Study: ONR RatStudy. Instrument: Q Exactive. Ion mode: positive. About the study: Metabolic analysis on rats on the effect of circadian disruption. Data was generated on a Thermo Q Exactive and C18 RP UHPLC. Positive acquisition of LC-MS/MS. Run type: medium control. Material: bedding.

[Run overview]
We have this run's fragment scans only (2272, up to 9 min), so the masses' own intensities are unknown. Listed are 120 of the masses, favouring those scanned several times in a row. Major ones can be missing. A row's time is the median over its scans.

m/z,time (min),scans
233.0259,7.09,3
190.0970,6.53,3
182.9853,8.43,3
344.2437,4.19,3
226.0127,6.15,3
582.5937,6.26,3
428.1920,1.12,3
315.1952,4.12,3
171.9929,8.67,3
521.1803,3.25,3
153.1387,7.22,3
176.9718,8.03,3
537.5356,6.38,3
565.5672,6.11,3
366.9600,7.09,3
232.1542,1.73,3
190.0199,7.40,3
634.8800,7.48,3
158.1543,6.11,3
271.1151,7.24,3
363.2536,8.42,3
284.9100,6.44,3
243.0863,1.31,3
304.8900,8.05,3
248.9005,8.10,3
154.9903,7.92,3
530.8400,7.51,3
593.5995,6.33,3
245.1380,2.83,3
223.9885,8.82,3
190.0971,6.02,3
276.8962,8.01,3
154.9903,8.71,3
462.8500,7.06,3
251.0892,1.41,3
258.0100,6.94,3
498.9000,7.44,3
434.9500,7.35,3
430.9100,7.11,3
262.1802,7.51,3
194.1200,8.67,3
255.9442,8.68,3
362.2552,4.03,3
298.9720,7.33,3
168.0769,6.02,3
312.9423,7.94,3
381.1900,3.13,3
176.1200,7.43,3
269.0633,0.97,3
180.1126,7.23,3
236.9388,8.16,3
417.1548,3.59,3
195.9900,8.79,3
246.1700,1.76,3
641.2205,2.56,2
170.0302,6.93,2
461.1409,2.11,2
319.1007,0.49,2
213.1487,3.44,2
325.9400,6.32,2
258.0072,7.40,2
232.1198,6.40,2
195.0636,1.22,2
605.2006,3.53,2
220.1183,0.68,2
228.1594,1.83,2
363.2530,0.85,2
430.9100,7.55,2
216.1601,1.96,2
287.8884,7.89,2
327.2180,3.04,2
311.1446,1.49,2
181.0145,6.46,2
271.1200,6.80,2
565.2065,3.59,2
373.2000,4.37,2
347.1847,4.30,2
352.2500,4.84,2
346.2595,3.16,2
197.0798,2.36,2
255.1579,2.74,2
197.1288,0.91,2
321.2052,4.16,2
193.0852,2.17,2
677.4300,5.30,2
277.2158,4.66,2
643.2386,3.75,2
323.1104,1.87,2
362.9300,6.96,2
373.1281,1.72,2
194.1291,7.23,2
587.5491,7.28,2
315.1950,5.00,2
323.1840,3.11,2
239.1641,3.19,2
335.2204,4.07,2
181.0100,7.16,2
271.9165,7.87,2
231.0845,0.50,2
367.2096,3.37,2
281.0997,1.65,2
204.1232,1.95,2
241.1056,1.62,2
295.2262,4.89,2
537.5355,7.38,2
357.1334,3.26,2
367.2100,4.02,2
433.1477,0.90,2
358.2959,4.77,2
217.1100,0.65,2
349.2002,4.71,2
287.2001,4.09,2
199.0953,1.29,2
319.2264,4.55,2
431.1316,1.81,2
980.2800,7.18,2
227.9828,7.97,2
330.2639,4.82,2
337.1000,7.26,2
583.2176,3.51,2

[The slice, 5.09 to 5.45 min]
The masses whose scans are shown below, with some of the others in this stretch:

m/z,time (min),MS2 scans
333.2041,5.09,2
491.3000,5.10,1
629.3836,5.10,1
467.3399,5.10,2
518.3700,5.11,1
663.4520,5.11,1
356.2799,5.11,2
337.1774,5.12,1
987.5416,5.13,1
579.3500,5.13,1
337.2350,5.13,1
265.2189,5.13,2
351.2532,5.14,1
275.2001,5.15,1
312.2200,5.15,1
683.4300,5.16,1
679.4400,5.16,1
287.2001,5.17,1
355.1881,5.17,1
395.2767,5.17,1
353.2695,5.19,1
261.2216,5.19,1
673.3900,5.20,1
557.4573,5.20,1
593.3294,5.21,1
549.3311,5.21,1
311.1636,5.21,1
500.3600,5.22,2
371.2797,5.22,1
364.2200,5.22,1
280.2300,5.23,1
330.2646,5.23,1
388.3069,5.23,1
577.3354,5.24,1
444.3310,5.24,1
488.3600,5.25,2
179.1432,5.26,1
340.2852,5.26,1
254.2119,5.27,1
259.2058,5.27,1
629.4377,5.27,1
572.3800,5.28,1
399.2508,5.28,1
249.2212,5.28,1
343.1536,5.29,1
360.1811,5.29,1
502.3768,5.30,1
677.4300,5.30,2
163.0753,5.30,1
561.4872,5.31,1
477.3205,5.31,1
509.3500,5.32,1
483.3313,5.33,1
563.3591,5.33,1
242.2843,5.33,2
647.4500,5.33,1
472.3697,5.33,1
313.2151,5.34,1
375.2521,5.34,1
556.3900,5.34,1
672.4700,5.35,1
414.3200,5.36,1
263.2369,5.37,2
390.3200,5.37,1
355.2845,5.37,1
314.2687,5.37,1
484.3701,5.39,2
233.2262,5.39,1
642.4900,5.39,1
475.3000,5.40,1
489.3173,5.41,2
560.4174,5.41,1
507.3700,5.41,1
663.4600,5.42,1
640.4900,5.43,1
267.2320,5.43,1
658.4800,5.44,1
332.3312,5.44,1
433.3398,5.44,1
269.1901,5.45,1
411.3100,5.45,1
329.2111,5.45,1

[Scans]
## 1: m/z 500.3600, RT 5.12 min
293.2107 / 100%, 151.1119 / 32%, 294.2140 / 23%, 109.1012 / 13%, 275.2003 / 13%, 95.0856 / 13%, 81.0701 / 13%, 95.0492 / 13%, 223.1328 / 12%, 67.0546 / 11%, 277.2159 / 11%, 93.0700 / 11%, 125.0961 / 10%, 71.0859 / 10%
Tentative composition C27H50NO7+.
Annotated peaks:
- 67.0546: C5H7+
- 71.0859: C5H11+
- 81.0701: C6H9+
- 93.0700: C7H9+
- 95.0492: C6H7O+
- 95.0856: C7H11+
- 109.1012: C8H13+
- 125.0961: C8H13O+
- 151.1119: C10H15O+
- 223.1328: C13H19O3+
- 277.2159: C18H29O2+
- 293.2107: C18H29O3+

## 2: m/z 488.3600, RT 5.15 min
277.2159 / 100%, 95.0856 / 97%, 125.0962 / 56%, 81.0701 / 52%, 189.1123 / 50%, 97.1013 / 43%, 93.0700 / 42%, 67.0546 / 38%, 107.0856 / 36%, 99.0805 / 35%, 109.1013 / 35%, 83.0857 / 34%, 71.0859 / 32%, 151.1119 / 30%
Tentative composition C26H50NO7+. This scan alone may not settle the call.
Annotated peaks:
- 67.0546: C5H7+
- 71.0859: C5H11+
- 81.0701: C6H9+
- 83.0857: C6H11+
- 93.0700: C7H9+
- 95.0856: C7H11+
- 97.1013: C7H13+
- 99.0805: C6H11O+
- 107.0856: C8H11+
- 109.1013: C8H13+
- 125.0962: C8H13O+
- 151.1119: C10H15O+
- 189.1123: C9H17O4+

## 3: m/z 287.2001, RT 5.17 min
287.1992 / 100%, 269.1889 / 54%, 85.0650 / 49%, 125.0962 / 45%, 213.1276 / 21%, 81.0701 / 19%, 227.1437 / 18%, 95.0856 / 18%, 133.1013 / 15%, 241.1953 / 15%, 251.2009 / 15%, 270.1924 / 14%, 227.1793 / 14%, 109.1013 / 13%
Ion formula C19H27O2+; adduct and structure open.
Annotated peaks:
- 81.0701: C6H9+
- 85.0650: C5H9O+
- 95.0856: C7H11+
- 109.1013: C8H13+
- 125.0962: C8H13O+
- 133.1013: C10H13+
- 213.1276: C15H17O+ (loss of C4H10O)
- 227.1437: C16H19O+ (loss of C3H8O)
- 227.1793: C17H23+ (loss of C2H4O2)
- 241.1953: C18H25+ (loss of CH2O2)
- 269.1889: C19H25O+ (loss of H2O)
- 287.1992: C19H27O2+ (precursor)

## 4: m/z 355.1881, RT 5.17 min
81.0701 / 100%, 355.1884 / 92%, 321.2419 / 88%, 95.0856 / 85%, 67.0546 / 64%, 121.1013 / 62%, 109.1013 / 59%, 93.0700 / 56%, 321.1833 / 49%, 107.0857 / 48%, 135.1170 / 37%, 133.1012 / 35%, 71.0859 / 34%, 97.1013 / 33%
Ion C20H28NaO4+, likely [M+Na]+ of C20H28O4; structure open.
Annotated peaks:
- 67.0546: C5H7+
- 71.0859: C5H11+
- 81.0701: C6H9+
- 93.0700: C7H9+
- 95.0856: C7H11+
- 97.1013: C7H13+
- 107.0857: C8H11+
- 109.1013: C8H13+
- 121.1013: C9H13+
- 133.1012: C10H13+
- 135.1170: C10H15+
- 355.1884: C20H28NaO4+ (precursor)

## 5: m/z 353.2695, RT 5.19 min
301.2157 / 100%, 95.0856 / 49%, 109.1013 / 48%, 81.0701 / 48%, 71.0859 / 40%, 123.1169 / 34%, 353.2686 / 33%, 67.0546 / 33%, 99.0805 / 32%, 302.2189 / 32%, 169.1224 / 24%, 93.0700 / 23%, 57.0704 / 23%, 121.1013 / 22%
Tentative composition C21H37O4+.
Annotated peaks:
- 57.0704: C4H9+
- 67.0546: C5H7+
- 71.0859: C5H11+
- 81.0701: C6H9+
- 93.0700: C7H9+
- 95.0856: C7H11+
- 99.0805: C6H11O+
- 109.1013: C8H13+
- 121.1013: C9H13+
- 123.1169: C9H15+
- 169.1224: C10H17O2+
- 301.2157: C20H29O2+
- 353.2686: C21H37O4+ (precursor)

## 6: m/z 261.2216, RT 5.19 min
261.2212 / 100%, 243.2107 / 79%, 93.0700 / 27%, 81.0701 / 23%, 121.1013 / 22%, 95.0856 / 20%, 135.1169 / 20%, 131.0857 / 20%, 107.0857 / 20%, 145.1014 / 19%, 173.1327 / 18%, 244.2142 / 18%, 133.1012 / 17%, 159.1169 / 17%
Ion formula C18H29O+; adduct and structure open. Class: Fatty Acyls.
Annotated peaks:
- 81.0701: C6H9+
- 93.0700: C7H9+
- 95.0856: C7H11+
- 107.0857: C8H11+
- 121.1013: C9H13+
- 131.0857: C10H11+
- 133.1012: C10H13+
- 135.1169: C10H15+
- 145.1014: C11H13+
- 159.1169: C12H15+
- 173.1327: C13H17+ (loss of C5H12O)
- 243.2107: C18H27+ (loss of H2O)
- 261.2212: C18H29O+ (precursor)

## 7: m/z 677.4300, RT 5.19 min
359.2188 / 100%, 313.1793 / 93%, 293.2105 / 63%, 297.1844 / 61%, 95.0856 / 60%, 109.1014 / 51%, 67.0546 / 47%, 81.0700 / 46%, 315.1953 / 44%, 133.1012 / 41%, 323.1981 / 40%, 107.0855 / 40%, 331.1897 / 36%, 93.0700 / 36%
Small ions: 133.1012 C10H13+, 109.1014 C8H13+, 107.0855 C8H11+, 95.0856 C7H11+, 93.0700 C7H9+, 81.0700 C6H9+, 67.0546 C5H7+.

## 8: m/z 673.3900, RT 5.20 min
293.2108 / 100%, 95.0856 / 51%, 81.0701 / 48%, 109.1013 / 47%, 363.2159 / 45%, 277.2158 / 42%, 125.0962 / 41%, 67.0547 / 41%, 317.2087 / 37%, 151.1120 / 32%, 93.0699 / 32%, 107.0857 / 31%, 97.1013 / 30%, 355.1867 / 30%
Small ions: 109.1013 C8H13+, 107.0857 C8H11+, 97.1013 C7H13+, 95.0856 C7H11+, 93.0699 C7H9+, 81.0701 C6H9+, 67.0547 C5H7+.

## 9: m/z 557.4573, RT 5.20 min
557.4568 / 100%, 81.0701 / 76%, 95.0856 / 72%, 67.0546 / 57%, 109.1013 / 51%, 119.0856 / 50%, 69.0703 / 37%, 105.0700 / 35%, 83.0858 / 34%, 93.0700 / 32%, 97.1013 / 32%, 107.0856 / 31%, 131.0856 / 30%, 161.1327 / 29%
Ion formula C36H61O4+; adduct and structure open.
Annotated peaks:
- 67.0546: C5H7+
- 69.0703: C5H9+
- 81.0701: C6H9+
- 83.0858: C6H11+
- 93.0700: C7H9+
- 95.0856: C7H11+
- 97.1013: C7H13+
- 105.0700: C8H9+
- 107.0856: C8H11+
- 109.1013: C8H13+
- 119.0856: C9H11+
- 131.0856: C10H11+
- 161.1327: C12H17+
- 557.4568: C36H61O4+ (precursor)

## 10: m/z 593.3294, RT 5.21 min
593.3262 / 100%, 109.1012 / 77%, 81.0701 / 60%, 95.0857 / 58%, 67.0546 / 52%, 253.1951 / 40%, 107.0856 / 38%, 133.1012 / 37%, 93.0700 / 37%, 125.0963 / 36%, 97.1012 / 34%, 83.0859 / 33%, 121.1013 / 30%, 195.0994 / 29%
Tentative composition C30H50NaO10+.
Annotated peaks:
- 67.0546: C5H7+
- 81.0701: C6H9+
- 83.0859: C6H11+
- 93.0700: C7H9+
- 95.0857: C7H11+
- 97.1012: C7H13+
- 107.0856: C8H11+
- 109.1012: C8H13+
- 121.1013: C9H13+
- 125.0963: C8H13O+
- 133.1012: C10H13+
- 195.0994: C9H16NaO3+
- 253.1951: C19H25+
- 593.3262: C30H50NaO10+ (precursor)

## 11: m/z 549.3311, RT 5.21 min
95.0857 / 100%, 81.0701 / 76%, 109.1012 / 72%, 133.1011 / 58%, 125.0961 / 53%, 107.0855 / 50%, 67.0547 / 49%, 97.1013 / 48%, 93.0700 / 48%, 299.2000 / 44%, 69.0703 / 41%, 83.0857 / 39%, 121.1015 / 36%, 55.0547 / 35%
Candidate ion formulas, none certain: C33H45N2O5+, score 0.13. Small ions: 133.1011 C10H13+, 121.1015 C9H13+, 109.1012 C8H13+, 107.0855 C8H11+, 97.1013 C7H13+, 95.0857 C7H11+, 93.0700 C7H9+, 83.0857 C6H11+, 81.0701 C6H9+, 69.0703 C5H9+, 67.0547 C5H7+, 55.0547 C4H7+.

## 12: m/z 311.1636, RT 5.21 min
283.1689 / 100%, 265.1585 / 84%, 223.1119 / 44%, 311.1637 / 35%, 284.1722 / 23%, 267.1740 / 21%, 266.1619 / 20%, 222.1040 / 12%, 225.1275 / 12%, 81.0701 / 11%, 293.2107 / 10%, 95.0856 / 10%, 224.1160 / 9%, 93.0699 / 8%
Ion formula C20H23O3+; adduct and structure open.
Annotated peaks:
- 81.0701: C6H9+
- 93.0699: C7H9+
- 95.0856: C7H11+
- 222.1040: C16H14O+•
- 223.1119: C16H15O+ (loss of C4H8O2)
- 225.1275: C16H17O+ (loss of C4H6O2)
- 265.1585: C19H21O+ (loss of CH2O2)
- 267.1740: C19H23O+ (loss of CO2)
- 283.1689: C19H23O2+ (loss of CO)
- 311.1637: C20H23O3+ (precursor)

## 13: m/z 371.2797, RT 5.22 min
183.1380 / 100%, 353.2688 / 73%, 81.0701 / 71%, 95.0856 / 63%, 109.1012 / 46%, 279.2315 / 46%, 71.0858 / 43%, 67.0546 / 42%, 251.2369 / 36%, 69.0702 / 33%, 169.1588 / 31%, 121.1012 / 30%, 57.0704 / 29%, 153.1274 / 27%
Tentatively the lipid MG 18:2;O (C21H38O5, [M+H]+).
Annotated peaks:
- 57.0704: C4H9+
- 67.0546: C5H7+
- 69.0702: C5H9+
- 71.0858: C5H11+
- 81.0701: C6H9+
- 95.0856: C7H11+
- 109.1012: C8H13+
- 121.1012: C9H13+
- 153.1274: C10H17O+
- 169.1588: C11H21O+
- 183.1380: C11H19O2+
- 251.2369: C17H31O+
- 279.2315: C18H31O2+ (loss of C3H8O3)
- 353.2688: C21H37O4+ (loss of H2O)

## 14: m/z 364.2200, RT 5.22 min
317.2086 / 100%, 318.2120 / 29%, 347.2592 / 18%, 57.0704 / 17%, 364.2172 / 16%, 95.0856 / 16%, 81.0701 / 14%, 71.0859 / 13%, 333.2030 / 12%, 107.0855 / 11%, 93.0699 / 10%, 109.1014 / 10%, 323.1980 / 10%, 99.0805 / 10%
Small ions: 109.1014 C8H13+, 107.0855 C8H11+, 95.0856 C7H11+, 93.0699 C7H9+, 81.0701 C6H9+, 71.0859 C5H11+, 57.0704 C4H9+.

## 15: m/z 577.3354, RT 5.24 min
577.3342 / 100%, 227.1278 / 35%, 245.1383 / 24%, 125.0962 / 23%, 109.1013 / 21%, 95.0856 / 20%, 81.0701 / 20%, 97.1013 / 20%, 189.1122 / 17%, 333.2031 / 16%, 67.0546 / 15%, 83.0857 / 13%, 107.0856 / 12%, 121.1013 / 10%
Candidate ion formulas, none certain: C30H50NaO9+, score 0.11. Small ions: 121.1013 C9H13+, 109.1013 C8H13+, 107.0856 C8H11+, 97.1013 C7H13+, 95.0856 C7H11+, 83.0857 C6H11+, 81.0701 C6H9+, 67.0546 C5H7+.

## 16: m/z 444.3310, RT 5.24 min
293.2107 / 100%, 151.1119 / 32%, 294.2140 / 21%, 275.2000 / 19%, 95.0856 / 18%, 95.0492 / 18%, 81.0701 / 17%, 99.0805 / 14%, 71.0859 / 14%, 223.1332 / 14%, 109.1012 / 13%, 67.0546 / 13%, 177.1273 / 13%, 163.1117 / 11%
Small ions: 109.1012 C8H13+, 95.0856 C7H11+, 81.0701 C6H9+, 71.0859 C5H11+, 67.0546 C5H7+.

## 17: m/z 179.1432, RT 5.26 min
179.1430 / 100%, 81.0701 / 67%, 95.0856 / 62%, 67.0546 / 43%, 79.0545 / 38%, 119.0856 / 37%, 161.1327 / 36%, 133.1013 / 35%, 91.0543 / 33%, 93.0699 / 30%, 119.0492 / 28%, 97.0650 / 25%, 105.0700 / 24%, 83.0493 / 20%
Ion formula C12H19O+; adduct and structure open.
Annotated peaks:
- 67.0546: C5H7+
- 79.0545: C6H7+
- 81.0701: C6H9+ (loss of C6H10O)
- 83.0493: C5H7O+ (loss of C7H12)
- 91.0543: C7H7+ (loss of C5H12O)
- 93.0699: C7H9+ (loss of C5H10O)
- 95.0856: C7H11+ (loss of C5H8O)
- 97.0650: C6H9O+ (loss of C6H10)
- 105.0700: C8H9+ (loss of C4H10O)
- 119.0856: C9H11+ (loss of C3H8O)
- 133.1013: C10H13+ (loss of C2H6O)
- 161.1327: C12H17+ (loss of H2O)
- 179.1430: C12H19O+ (precursor)

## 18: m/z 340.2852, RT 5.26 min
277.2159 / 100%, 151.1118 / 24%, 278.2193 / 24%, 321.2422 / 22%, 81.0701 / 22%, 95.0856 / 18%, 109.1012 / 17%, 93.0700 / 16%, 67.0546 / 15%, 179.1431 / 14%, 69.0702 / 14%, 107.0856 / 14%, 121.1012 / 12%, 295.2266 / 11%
Ion formula C20H38NO3+; adduct and structure open.
Annotated peaks:
- 67.0546: C5H7+
- 69.0702: C5H9+
- 81.0701: C6H9+
- 93.0700: C7H9+
- 95.0856: C7H11+
- 107.0856: C8H11+
- 109.1012: C8H13+
- 121.1012: C9H13+
- 151.1118: C10H15O+
- 179.1431: C12H19O+
- 277.2159: C18H29O2+
- 295.2266: C18H31O3+ (loss of C2H7N)

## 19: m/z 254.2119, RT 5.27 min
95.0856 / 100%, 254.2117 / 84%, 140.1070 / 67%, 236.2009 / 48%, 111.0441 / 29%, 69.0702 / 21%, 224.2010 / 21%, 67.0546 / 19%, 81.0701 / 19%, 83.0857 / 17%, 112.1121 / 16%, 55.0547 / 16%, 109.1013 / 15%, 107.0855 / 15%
Ion formula C15H28NO2+; adduct and structure open.
Annotated peaks:
- 55.0547: C4H7+
- 67.0546: C5H7+
- 69.0702: C5H9+
- 81.0701: C6H9+
- 83.0857: C6H11+
- 95.0856: C7H11+
- 107.0855: C8H11+
- 109.1013: C8H13+
- 111.0441: C6H7O2+
- 112.1121: C7H14N+
- 140.1070: C8H14NO+
- 224.2010: C14H26NO+ (loss of CH2O)
- 236.2009: C15H26NO+ (loss of H2O)
- 254.2117: C15H28NO2+ (precursor)

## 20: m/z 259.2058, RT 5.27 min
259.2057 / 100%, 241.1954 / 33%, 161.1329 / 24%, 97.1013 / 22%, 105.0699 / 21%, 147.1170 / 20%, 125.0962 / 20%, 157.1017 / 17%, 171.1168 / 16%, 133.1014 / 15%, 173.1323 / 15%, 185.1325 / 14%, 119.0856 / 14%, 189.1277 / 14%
Ion formula C18H27O+; adduct and structure open.
Annotated peaks:
- 97.1013: C7H13+
- 105.0699: C8H9+
- 119.0856: C9H11+
- 125.0962: C8H13O+
- 133.1014: C10H13+
- 147.1170: C11H15+
- 157.1017: C12H13+
- 161.1329: C12H17+ (loss of C6H10O)
- 171.1168: C13H15+ (loss of C5H12O)
- 173.1323: C13H17+ (loss of C5H10O)
- 185.1325: C14H17+ (loss of C4H10O)
- 189.1277: C13H17O+ (loss of C5H10)
- 241.1954: C18H25+ (loss of H2O)
- 259.2057: C18H27O+ (precursor)

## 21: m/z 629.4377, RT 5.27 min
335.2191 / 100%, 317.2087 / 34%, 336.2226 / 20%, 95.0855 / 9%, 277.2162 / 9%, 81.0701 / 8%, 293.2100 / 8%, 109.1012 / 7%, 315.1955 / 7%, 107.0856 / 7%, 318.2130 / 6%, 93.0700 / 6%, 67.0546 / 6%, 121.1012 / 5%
Tentative composition C36H62NaO7+.
Annotated peaks:
- 67.0546: C5H7+
- 81.0701: C6H9+
- 93.0700: C7H9+
- 95.0855: C7H11+
- 107.0856: C8H11+
- 109.1012: C8H13+
- 121.1012: C9H13+
- 277.2162: C18H29O2+
- 315.1955: C20H27O3+
- 317.2087: C18H30NaO3+
- 335.2191: C18H32NaO4+

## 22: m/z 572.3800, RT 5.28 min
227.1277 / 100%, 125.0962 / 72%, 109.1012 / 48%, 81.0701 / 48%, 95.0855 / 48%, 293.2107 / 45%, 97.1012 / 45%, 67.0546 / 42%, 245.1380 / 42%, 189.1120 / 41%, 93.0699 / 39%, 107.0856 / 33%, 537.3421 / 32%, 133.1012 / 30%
Candidate ion formulas, none certain: C30H54NO9+, score 0.38. Precursor loses H2O + NH3 to 537.3421. Small ions: 133.1012 C10H13+, 109.1012 C8H13+, 107.0856 C8H11+, 97.1012 C7H13+, 95.0855 C7H11+, 93.0699 C7H9+, 81.0701 C6H9+, 67.0546 C5H7+.

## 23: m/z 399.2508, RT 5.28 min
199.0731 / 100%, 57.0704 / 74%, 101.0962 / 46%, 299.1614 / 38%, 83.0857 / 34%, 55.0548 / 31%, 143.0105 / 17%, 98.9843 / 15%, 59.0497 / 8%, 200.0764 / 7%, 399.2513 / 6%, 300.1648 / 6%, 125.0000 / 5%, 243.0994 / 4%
Best structure, with high confidence: Tri(butoxyethyl)phosphate, CCCCOCCOP(=O)(OCCOCCCC)OCCOCCCC (C18H39O7P, [M+H]+).
Annotated peaks:
- 55.0548: C4H7+
- 57.0704: C4H9+ (piece *CCCC)
- 59.0497: C3H7O+
- 83.0857: C6H11+
- 98.9843: H4O4P+
- 101.0962: C6H13O+ (piece *CCOCCCC)
- 125.0000: C2H6O4P+
- 143.0105: C2H8O5P+
- 199.0731: C6H16O5P+
- 299.1614: C12H28O6P+ (piece *OP(=O)(OCCOCCCC)OCCOCCCC)
- 399.2513: C18H40O7P+ (precursor)
Chance of each structure for C18H39O7P [M+H]+:
- Tri(butoxyethyl)phosphate, CCCCOCCOP(=O)(OCCOCCCC)OCCOCCCC, p=96%
- something else, p=4%

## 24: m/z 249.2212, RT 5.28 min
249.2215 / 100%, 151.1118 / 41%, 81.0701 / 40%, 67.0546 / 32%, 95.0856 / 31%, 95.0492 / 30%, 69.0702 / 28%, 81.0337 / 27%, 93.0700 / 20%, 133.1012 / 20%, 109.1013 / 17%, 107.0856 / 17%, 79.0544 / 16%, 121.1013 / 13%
Ion formula C17H29O+; adduct and structure open.
Annotated peaks:
- 67.0546: C5H7+
- 69.0702: C5H9+
- 79.0544: C6H7+
- 81.0337: C5H5O+
- 81.0701: C6H9+
- 93.0700: C7H9+
- 95.0492: C6H7O+
- 95.0856: C7H11+
- 107.0856: C8H11+
- 109.1013: C8H13+
- 121.1013: C9H13+
- 133.1012: C10H13+
- 151.1118: C10H15O+ (loss of C7H14)
- 249.2215: C17H29O+ (precursor)

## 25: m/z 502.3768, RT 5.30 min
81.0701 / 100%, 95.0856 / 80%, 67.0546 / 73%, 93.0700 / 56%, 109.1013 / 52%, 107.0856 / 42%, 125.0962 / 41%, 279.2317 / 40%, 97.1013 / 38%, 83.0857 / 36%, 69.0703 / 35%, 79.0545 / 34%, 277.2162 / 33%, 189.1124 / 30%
Ion C27H52NO7+, likely [M+NH4]+ of C27H48O7; structure open.
Annotated peaks:
- 67.0546: C5H7+
- 69.0703: C5H9+
- 79.0545: C6H7+
- 81.0701: C6H9+
- 83.0857: C6H11+
- 93.0700: C7H9+
- 95.0856: C7H11+
- 97.1013: C7H13+
- 107.0856: C8H11+
- 109.1013: C8H13+
- 125.0962: C8H13O+
- 189.1124: C9H17O4+
- 279.2317: C18H31O2+

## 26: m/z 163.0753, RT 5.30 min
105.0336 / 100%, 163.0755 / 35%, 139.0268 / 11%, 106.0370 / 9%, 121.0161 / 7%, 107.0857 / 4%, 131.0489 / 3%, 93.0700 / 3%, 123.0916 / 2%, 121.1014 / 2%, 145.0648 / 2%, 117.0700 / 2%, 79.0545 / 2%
Ion formula C10H11O2+; adduct and structure open. Possibly formed in the source.
Annotated peaks:
- 105.0336: C7H5O+ (loss of C3H6O)
- 163.0755: C10H11O2+ (precursor)

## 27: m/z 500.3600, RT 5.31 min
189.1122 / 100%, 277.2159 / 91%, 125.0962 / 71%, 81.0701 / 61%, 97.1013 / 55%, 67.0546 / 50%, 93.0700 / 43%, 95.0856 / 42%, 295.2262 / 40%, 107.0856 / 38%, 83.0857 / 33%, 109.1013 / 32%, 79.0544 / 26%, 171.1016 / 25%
Ion C27H50NO7+, likely [M+NH4]+ of C27H46O7; structure open.
Annotated peaks:
- 67.0546: C5H7+
- 79.0544: C6H7+
- 81.0701: C6H9+
- 83.0857: C6H11+
- 93.0700: C7H9+
- 95.0856: C7H11+
- 97.1013: C7H13+
- 107.0856: C8H11+
- 109.1013: C8H13+
- 125.0962: C8H13O+
- 171.1016: C9H15O3+
- 189.1122: C9H17O4+
- 277.2159: C18H29O2+
- 295.2262: C18H31O3+

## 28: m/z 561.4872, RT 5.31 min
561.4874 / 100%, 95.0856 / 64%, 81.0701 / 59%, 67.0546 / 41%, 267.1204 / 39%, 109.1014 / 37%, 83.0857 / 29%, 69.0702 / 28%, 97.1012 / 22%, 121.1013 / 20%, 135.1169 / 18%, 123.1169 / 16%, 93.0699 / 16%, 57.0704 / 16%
Ion formula C36H65O4+; adduct and structure open.
Annotated peaks:
- 57.0704: C4H9+
- 67.0546: C5H7+
- 69.0702: C5H9+
- 81.0701: C6H9+
- 83.0857: C6H11+
- 93.0699: C7H9+
- 95.0856: C7H11+
- 97.1012: C7H13+
- 109.1014: C8H13+
- 121.1013: C9H13+
- 123.1169: C9H15+
- 135.1169: C10H15+
- 561.4874: C36H65O4+ (precursor)

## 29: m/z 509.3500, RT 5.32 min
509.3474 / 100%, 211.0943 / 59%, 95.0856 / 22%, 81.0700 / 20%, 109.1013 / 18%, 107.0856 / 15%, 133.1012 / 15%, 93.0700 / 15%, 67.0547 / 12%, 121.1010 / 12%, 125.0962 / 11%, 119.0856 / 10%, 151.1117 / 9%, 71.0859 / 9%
Small ions: 133.1012 C10H13+, 121.1010 C9H13+, 119.0856 C9H11+, 109.1013 C8H13+, 107.0856 C8H11+, 95.0856 C7H11+, 93.0700 C7H9+, 81.0700 C6H9+, 71.0859 C5H11+, 67.0547 C5H7+.

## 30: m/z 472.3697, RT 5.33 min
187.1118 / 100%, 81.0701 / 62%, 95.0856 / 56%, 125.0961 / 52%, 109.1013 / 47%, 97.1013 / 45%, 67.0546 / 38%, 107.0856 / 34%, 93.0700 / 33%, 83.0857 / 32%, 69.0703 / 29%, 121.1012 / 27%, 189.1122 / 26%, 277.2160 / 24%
Small ions: 121.1012 C9H13+, 109.1013 C8H13+, 107.0856 C8H11+, 97.1013 C7H13+, 95.0856 C7H11+, 93.0700 C7H9+, 83.0857 C6H11+, 81.0701 C6H9+, 69.0703 C5H9+, 67.0546 C5H7+.

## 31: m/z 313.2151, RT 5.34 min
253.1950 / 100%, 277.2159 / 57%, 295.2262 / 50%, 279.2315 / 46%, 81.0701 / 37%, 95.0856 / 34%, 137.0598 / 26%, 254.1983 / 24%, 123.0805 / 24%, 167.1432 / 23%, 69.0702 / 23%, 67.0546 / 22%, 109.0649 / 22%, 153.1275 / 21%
Tentative composition C21H29O2+. This scan alone may not settle the call.
Annotated peaks:
- 67.0546: C5H7+
- 69.0702: C5H9+
- 81.0701: C6H9+
- 95.0856: C7H11+
- 109.0649: C7H9O+
- 123.0805: C8H11O+
- 137.0598: C8H9O2+
- 153.1275: C10H17O+
- 167.1432: C11H19O+
- 253.1950: C19H25+ (loss of C2H4O2)

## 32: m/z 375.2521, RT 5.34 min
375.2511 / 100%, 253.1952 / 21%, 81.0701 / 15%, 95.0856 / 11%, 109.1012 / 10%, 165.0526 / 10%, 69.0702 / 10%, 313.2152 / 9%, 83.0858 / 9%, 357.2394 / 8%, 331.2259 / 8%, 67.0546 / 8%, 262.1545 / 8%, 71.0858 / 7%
Tentative composition C23H35O4+.
Annotated peaks:
- 67.0546: C5H7+
- 69.0702: C5H9+
- 71.0858: C5H11+
- 81.0701: C6H9+
- 83.0858: C6H11+
- 95.0856: C7H11+
- 109.1012: C8H13+
- 253.1952: C19H25+
- 313.2152: C21H29O2+ (loss of C2H6O2)
- 331.2259: C21H31O3+ (loss of C2H4O)
- 375.2511: C23H35O4+ (precursor)

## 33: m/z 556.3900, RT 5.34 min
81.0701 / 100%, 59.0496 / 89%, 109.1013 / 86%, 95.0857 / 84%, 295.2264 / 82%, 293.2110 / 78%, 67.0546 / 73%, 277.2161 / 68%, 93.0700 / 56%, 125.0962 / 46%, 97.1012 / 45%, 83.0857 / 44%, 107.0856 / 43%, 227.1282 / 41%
Small ions: 109.1013 C8H13+, 107.0856 C8H11+, 97.1012 C7H13+, 95.0857 C7H11+, 93.0700 C7H9+, 83.0857 C6H11+, 81.0701 C6H9+, 67.0546 C5H7+, 59.0496 C3H7O+.

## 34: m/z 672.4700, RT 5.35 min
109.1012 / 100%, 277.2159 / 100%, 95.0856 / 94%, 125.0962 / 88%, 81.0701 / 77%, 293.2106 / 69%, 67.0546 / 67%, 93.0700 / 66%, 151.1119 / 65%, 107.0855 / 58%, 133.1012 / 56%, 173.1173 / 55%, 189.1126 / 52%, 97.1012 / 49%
Tentative composition C36H66NO10+.
Annotated peaks:
- 67.0546: C5H7+
- 81.0701: C6H9+
- 93.0700: C7H9+
- 95.0856: C7H11+
- 97.1012: C7H13+
- 107.0855: C8H11+
- 109.1012: C8H13+
- 125.0962: C8H13O+
- 133.1012: C10H13+
- 151.1119: C10H15O+
- 173.1173: C9H17O3+
- 189.1126: C9H17O4+
- 277.2159: C18H29O2+
- 293.2106: C18H29O3+

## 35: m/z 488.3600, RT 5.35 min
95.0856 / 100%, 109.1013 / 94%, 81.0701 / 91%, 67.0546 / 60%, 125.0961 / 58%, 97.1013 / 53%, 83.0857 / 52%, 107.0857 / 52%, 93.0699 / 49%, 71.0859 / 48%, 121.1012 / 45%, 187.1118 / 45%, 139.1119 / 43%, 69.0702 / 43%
Candidate ion formulas, none certain: C26H50NO7+, score 0.13. Small ions: 121.1012 C9H13+, 109.1013 C8H13+, 107.0857 C8H11+, 97.1013 C7H13+, 95.0856 C7H11+, 93.0699 C7H9+, 83.0857 C6H11+, 81.0701 C6H9+, 71.0859 C5H11+, 69.0702 C5H9+, 67.0546 C5H7+.

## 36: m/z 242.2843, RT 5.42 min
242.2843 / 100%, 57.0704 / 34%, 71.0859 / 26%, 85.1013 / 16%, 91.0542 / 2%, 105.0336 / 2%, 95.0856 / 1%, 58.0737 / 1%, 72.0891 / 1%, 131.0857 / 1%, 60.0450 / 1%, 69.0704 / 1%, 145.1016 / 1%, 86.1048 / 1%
Ion formula C16H36N+; adduct and structure open. Class: Organonitrogen compounds.
Annotated peaks:
- 57.0704: C4H9+
- 71.0859: C5H11+
- 85.1013: C6H13+
- 242.2843: C16H36N+ (precursor)

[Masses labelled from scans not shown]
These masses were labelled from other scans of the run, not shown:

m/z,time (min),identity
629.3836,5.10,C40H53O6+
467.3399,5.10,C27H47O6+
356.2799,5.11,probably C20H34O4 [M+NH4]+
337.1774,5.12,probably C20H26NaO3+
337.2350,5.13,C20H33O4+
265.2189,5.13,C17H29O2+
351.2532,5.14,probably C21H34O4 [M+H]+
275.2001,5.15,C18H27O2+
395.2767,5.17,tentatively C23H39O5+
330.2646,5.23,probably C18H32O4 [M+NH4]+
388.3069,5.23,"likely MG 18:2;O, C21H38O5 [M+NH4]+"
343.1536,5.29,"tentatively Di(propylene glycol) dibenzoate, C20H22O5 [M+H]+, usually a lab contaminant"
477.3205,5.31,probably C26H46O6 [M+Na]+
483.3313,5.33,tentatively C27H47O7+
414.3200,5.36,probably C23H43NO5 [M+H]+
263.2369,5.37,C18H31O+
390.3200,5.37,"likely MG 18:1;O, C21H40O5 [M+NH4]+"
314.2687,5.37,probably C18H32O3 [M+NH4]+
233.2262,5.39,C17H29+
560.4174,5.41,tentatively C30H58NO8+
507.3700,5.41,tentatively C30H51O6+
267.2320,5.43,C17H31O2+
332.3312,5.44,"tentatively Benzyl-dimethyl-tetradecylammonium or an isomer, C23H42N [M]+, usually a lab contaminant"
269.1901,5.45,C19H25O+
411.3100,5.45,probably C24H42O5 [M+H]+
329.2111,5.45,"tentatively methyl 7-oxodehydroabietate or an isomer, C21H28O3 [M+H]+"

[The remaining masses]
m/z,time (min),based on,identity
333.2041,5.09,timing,probably [M+H]+ of the molecule that gives 355.1881 (C20H28O4)
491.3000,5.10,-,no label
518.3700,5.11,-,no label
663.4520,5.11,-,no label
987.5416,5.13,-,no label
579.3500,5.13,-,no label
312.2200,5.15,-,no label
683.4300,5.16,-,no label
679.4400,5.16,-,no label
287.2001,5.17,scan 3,C19H27O2+
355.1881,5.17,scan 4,probably C20H28O4 [M+Na]+
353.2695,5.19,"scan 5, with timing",probably [M+H-H2O]+ of the molecule that gives 388.3069 (likely MG 18:2;O)
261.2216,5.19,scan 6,C18H29O+
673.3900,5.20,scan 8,no label
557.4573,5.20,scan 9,C36H61O4+
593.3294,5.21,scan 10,tentatively C30H50NaO10+
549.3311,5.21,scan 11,no label
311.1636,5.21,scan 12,C20H23O3+
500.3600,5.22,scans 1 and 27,probably C27H46O7 [M+NH4]+
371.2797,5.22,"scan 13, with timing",probably [M+H]+ of the molecule that gives 388.3069 (likely MG 18:2;O)
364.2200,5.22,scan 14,no label
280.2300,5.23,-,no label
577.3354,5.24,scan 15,no label
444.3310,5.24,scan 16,no label
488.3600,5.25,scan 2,tentatively C26H50NO7+
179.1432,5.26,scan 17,C12H19O+
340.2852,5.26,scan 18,C20H38NO3+
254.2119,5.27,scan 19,C15H28NO2+
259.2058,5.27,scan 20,C18H27O+
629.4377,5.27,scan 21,tentatively C36H62NaO7+
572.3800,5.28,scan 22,no label
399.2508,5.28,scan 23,"Tri(butoxyethyl)phosphate, C18H39O7P [M+H]+, usually a lab contaminant"
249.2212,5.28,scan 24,C17H29O+
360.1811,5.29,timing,"probably [M+NH4]+ of the molecule that gives 343.1536 (tentatively Di(propylene glycol) dibenzoate), usually a lab contaminant"
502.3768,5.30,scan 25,probably C27H48O7 [M+NH4]+
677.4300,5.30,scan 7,no label
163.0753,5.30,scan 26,C10H11O2+
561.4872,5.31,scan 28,C36H65O4+
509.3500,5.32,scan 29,no label
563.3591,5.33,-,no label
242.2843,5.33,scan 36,C16H36N+
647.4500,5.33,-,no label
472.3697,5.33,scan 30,no label
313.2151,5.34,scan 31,tentatively C21H29O2+
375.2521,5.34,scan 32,tentatively C23H35O4+
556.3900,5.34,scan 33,no label
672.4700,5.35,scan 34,tentatively C36H66NO10+
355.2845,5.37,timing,probably [M+H-H2O]+ of the molecule that gives 390.3200 (likely MG 18:1;O)
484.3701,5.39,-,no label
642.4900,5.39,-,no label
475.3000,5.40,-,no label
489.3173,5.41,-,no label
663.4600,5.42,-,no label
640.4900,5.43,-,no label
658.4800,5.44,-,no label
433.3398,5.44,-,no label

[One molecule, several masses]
- At 5.17 min, 2 masses probably come from one molecule, C20H28O4: 355.1881 [M+Na]+ and 333.2041 [M+H]+.
- At 5.23 min, 3 masses probably come from one molecule, likely MG 18:2;O (C21H38O5): 388.3069 [M+NH4]+, 371.2797 [M+H]+ and 353.2695 [M+H-H2O]+.
- At 5.29 min, 2 masses probably come from one molecule, tentatively Di(propylene glycol) dibenzoate (C20H22O5), usually a lab contaminant: 343.1536 [M+H]+ and 360.1811 [M+NH4]+.
- At 5.37 min, 2 masses probably come from one molecule, likely MG 18:1;O (C21H40O5): 390.3200 [M+NH4]+ and 355.2845 [M+H-H2O]+.